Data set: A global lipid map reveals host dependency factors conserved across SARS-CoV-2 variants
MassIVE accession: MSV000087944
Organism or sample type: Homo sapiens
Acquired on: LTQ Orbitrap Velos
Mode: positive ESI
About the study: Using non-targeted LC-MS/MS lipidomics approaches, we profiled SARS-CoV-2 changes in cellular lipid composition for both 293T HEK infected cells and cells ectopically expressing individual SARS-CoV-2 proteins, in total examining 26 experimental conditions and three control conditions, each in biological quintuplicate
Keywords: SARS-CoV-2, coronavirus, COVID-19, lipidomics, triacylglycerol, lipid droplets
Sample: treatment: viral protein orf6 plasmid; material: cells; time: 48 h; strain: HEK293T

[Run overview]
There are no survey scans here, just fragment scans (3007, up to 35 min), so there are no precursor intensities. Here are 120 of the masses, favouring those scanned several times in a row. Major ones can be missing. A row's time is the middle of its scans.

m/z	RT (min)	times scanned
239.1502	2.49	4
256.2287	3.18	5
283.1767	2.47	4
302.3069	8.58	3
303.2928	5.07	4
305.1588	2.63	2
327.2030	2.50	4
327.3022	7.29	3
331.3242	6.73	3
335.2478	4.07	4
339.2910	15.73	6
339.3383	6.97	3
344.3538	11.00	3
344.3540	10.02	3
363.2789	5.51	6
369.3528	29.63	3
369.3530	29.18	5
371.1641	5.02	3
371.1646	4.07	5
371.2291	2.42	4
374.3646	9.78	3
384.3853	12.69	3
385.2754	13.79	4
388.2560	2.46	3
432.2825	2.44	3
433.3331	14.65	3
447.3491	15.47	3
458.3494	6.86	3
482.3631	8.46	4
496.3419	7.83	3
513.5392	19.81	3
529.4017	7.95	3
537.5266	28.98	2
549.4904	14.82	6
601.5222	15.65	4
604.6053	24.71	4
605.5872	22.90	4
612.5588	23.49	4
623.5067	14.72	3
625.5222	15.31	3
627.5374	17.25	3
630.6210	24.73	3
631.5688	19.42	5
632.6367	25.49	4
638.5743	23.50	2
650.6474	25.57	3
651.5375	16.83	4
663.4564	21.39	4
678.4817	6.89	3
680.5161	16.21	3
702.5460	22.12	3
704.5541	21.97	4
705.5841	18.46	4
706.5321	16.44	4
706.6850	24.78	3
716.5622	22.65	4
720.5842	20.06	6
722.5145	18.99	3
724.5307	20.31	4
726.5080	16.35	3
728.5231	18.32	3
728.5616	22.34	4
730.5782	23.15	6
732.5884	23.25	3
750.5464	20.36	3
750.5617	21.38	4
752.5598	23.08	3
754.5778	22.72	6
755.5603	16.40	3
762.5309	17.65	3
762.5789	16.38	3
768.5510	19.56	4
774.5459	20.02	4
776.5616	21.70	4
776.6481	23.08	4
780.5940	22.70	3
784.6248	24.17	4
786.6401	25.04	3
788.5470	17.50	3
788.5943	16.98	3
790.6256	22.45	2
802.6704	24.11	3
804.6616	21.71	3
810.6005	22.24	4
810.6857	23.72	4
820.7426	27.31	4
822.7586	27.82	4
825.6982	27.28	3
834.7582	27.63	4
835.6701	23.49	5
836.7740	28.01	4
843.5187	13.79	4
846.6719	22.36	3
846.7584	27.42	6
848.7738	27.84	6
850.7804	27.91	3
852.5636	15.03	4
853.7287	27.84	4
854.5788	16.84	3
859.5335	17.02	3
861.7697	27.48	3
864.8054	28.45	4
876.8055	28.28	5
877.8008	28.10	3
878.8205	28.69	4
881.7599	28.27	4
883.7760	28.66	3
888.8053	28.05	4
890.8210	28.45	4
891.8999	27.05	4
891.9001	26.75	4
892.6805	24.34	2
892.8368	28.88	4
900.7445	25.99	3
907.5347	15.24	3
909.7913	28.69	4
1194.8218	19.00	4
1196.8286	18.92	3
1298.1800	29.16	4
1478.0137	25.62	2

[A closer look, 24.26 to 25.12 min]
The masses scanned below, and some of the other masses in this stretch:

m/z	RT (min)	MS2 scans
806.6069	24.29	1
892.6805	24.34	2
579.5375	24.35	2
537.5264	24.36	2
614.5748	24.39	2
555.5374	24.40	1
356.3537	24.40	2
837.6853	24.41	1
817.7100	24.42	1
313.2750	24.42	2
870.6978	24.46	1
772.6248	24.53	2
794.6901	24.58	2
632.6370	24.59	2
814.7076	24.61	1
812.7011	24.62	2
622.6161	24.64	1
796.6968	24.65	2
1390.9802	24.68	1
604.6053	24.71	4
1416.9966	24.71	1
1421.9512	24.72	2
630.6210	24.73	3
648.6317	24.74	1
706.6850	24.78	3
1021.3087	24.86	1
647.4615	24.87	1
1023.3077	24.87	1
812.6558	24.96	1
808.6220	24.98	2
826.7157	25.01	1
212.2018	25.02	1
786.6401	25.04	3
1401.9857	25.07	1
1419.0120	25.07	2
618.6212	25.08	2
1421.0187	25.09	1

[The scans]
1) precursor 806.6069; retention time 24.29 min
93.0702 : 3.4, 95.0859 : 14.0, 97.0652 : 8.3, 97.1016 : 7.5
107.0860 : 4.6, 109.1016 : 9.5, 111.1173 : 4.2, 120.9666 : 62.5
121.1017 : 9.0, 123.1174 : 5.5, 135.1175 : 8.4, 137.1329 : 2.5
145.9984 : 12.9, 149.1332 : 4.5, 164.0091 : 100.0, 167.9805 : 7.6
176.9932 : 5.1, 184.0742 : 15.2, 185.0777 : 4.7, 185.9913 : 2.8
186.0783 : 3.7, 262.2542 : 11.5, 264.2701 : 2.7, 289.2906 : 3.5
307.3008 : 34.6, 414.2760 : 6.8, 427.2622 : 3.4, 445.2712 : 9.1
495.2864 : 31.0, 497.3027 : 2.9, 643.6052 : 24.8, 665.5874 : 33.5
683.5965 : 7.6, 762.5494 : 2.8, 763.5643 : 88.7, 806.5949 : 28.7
Ion formula probably C45H86NNaO7P+. (p = 0.65).
Peak formulas, by exact mass: 95.0859 C7H11+; 97.0652 C6H9O+; 97.1016 C7H13+; 107.0860 C8H11+; 109.1016 C8H13+; 111.1173 C8H15+; 121.1017 C9H13+; 123.1174 C9H15+; 135.1175 C10H15+; 145.9984 C2H6NNaO3P+; 149.1332 C11H17+; 164.0091 C2H8NNaO4P+; 176.9932 C3H7NaO5P+; 262.2542 C18H32N+; 307.3008 C21H39O+; 414.2760 C20H42NNaO4P+; 445.2712 C21H43NaO6P+; 495.2864 C25H45NaO6P+; 643.6052 C43H79O3+; 665.5874 C43H78NaO3+; 683.5965 C43H80NaO4+; 763.5643 C43H81NaO7P+ loss of C2H5N

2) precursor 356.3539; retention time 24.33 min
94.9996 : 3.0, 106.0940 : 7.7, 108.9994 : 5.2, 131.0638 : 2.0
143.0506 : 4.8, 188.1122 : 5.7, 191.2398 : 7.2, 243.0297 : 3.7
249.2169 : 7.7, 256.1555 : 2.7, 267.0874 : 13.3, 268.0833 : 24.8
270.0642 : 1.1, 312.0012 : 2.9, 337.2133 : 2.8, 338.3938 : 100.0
Composition C22H46NO2+; not identified further. Much of the strong signal is not assigned to this ion.

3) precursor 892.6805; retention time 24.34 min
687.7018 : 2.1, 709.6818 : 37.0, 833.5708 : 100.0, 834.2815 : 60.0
Composition C50H96NNaO8P+; not identified further. A better scan would help confirm this. Much of the strong signal is not assigned to this ion.

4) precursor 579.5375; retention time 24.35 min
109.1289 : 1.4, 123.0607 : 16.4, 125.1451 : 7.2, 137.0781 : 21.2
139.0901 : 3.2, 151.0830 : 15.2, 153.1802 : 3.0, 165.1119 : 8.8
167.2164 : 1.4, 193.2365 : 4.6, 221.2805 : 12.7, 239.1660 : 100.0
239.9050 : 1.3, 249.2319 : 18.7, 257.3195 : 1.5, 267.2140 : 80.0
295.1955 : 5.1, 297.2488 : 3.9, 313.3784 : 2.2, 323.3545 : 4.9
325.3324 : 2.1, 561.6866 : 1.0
Composition C37H71O4+; not identified further. A better scan would help confirm this.

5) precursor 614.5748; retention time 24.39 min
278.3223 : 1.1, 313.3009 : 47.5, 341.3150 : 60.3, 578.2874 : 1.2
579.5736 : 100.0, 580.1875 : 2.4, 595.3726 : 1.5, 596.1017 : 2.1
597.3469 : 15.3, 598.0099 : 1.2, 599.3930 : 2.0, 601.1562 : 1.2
Ion formula probably C37H76NO5+. A better scan would help confirm this. Much of the strong signal is not assigned to this ion.

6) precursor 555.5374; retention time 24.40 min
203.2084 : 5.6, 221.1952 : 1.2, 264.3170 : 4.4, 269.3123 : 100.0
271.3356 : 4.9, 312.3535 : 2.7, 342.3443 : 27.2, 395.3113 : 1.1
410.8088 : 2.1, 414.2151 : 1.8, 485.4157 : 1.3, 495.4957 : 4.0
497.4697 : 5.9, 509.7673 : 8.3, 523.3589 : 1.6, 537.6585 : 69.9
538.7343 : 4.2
Ion formula probably C35H71O4+. Another ion of the same compound would help confirm this. Much of the strong signal is not assigned to this ion.

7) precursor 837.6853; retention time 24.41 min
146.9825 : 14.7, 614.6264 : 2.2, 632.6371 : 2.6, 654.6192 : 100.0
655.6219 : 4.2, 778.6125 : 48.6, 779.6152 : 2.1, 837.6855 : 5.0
Likely the lipid SM 42:1;O2 (C47H95N2O6P, [M+Na]+). (p = 0.83).
Peak formulas, by exact mass: 146.9825 C2H5NaO4P+; 654.6192 C42H81NNaO2+; 778.6125 C44H86NNaO6P+ loss of C3H9N; 837.6855 C47H95N2NaO6P+ precursor

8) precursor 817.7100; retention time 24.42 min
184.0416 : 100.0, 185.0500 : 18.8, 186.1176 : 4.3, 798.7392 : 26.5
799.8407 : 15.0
Ion formula probably C47H96N2O6P+. The selected precursor is its M+2 isotope peak.

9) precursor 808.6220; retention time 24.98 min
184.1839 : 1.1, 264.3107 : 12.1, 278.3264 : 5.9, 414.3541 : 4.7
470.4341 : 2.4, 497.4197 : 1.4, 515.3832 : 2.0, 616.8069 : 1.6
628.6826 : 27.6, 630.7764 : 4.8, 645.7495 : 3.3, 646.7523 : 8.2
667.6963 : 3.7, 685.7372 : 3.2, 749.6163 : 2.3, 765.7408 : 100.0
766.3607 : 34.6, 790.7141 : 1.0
Ion formula probably C47H87NO7P+. A better scan would help confirm this. Much of the strong signal is not assigned to this ion.

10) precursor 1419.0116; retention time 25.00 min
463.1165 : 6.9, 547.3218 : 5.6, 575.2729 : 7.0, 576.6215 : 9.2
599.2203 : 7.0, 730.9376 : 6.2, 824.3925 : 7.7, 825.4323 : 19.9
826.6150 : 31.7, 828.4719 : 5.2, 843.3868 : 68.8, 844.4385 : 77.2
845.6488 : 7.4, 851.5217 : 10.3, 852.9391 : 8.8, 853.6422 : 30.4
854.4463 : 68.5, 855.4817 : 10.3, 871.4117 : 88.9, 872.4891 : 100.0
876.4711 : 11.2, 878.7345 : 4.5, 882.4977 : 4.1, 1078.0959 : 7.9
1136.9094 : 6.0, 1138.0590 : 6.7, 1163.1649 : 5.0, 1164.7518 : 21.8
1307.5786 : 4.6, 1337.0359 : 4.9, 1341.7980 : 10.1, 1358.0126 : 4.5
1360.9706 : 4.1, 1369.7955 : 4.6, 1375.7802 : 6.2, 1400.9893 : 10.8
Ion formula probably C77H146NO17P2+. Much of the strong signal is not assigned to this ion.

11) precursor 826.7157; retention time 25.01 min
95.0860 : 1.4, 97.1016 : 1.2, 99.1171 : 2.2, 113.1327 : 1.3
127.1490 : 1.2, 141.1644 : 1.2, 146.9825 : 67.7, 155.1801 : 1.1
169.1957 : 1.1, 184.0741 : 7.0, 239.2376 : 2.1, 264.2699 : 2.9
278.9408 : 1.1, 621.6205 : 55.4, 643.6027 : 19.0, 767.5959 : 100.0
Ion formula probably C49H96NO8+. A better scan would help confirm this. Much of the strong signal is not assigned to this ion.

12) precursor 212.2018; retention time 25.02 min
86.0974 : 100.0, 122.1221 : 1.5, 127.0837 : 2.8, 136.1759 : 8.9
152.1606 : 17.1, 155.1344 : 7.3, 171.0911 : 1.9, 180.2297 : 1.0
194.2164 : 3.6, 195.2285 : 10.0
Composition C13H26NO+; not identified further. (p = 0.91).
Peak formulas, by exact mass: 86.0974 C5H12N+

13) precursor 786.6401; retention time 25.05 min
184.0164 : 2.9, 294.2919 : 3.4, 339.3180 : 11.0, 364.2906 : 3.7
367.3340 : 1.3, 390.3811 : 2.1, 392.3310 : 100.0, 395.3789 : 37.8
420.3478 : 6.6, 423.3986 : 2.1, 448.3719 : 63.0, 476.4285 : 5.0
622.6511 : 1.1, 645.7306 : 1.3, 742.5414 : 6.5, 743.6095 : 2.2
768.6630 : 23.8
Ion formula probably C45H89NO7P+. A better scan would help confirm this.

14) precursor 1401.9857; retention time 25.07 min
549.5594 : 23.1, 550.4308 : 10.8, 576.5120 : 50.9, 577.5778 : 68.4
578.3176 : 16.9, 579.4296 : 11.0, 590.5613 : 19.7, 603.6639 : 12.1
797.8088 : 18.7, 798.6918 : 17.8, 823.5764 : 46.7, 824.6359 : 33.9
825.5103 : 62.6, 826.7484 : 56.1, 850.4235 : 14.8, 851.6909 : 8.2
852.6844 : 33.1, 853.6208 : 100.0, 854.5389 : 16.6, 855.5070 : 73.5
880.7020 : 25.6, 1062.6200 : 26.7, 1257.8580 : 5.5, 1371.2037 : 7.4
Ion formula probably C77H143O17P2+. Another ion of the same compound would help confirm this. Much of the strong signal is not assigned to this ion.

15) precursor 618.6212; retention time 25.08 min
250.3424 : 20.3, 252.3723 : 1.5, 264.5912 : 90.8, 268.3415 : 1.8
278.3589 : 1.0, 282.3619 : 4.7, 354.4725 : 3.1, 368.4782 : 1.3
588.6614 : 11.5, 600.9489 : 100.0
Composition C41H80NO2+; not identified further. A better scan would help confirm this. Much of the strong signal is not assigned to this ion.

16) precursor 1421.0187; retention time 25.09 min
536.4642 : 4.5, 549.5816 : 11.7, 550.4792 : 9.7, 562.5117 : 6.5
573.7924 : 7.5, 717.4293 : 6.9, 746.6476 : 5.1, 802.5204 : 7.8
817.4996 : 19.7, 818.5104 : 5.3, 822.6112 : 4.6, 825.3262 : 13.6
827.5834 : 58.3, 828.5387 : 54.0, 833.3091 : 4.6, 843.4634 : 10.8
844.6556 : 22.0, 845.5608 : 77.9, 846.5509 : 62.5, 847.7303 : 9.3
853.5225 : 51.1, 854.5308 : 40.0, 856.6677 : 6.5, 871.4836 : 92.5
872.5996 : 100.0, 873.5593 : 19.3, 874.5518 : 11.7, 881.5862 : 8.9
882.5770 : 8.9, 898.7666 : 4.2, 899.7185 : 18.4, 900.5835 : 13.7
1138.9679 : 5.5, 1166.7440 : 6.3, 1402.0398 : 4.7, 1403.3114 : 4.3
Ion formula probably C77H146NO17P2+. The selected precursor is its M+2 isotope peak.

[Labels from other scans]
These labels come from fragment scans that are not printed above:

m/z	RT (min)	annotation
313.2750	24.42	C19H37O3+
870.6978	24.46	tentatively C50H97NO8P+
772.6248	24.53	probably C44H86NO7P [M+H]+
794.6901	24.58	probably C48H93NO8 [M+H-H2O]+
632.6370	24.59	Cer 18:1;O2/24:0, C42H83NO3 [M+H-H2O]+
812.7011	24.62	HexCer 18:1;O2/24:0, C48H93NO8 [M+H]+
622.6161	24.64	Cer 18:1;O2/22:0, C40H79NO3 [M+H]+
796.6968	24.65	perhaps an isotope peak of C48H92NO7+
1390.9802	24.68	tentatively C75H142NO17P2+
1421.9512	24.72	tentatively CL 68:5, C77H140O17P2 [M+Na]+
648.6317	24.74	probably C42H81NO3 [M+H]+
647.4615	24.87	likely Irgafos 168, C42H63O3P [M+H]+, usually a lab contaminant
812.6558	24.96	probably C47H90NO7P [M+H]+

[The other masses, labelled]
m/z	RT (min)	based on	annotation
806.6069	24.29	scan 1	tentatively C45H86NNaO7P+
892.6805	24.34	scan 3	probably C50H96NNaO8P+ (the spectrum may be mixed)
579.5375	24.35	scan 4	probably C37H71O4+
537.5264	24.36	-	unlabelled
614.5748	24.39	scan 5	tentatively C37H76NO5+ (the spectrum may be mixed)
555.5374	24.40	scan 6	tentatively C35H71O4+ (the spectrum may be mixed)
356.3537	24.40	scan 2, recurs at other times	probably C22H46NO2+ (the spectrum may be mixed) (perhaps background, or a peak's tail)
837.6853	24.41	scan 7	likely SM 42:1;O2, C47H95N2O6P [M+Na]+
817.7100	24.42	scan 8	perhaps an isotope peak of C47H96N2O6P+
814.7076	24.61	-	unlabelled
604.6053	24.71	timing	probably [M+H-H2O]+ of the molecule that gives 622.6161 (Cer 18:1;O2/22:0)
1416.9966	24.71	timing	probably [M+NH4]+ of the molecule that gives 1421.9512 (tentatively CL 68:5)
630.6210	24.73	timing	probably [M+H-H2O]+ of the molecule that gives 648.6317 (C42H81NO3)
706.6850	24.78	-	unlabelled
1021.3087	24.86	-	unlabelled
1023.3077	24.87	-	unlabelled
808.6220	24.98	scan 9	tentatively C47H87NO7P+ (the spectrum may be mixed)
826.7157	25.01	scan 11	tentatively C49H96NO8+ (the spectrum may be mixed)
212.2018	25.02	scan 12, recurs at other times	C13H26NO+ (perhaps background, or a peak's tail)
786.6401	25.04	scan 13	tentatively C45H89NO7P+
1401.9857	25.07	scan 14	tentatively C77H143O17P2+ (the spectrum may be mixed)
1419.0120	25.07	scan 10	tentatively C77H146NO17P2+ (the spectrum may be mixed)
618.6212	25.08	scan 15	probably C41H80NO2+ (the spectrum may be mixed)
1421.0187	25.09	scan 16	perhaps an isotope peak of C77H146NO17P2+

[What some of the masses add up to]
- At 24.64 min, 2 masses probably come from one molecule, Cer 18:1;O2/22:0 (C40H79NO3): 622.6161 [M+H]+ and 604.6053 [M+H-H2O]+.
- At 24.72 min, 2 masses probably come from one molecule, tentatively CL 68:5 (C77H140O17P2): 1421.9512 [M+Na]+ and 1416.9966 [M+NH4]+.
- At 24.74 min, 2 masses probably come from one molecule, C42H81NO3: 648.6317 [M+H]+ and 630.6210 [M+H-H2O]+.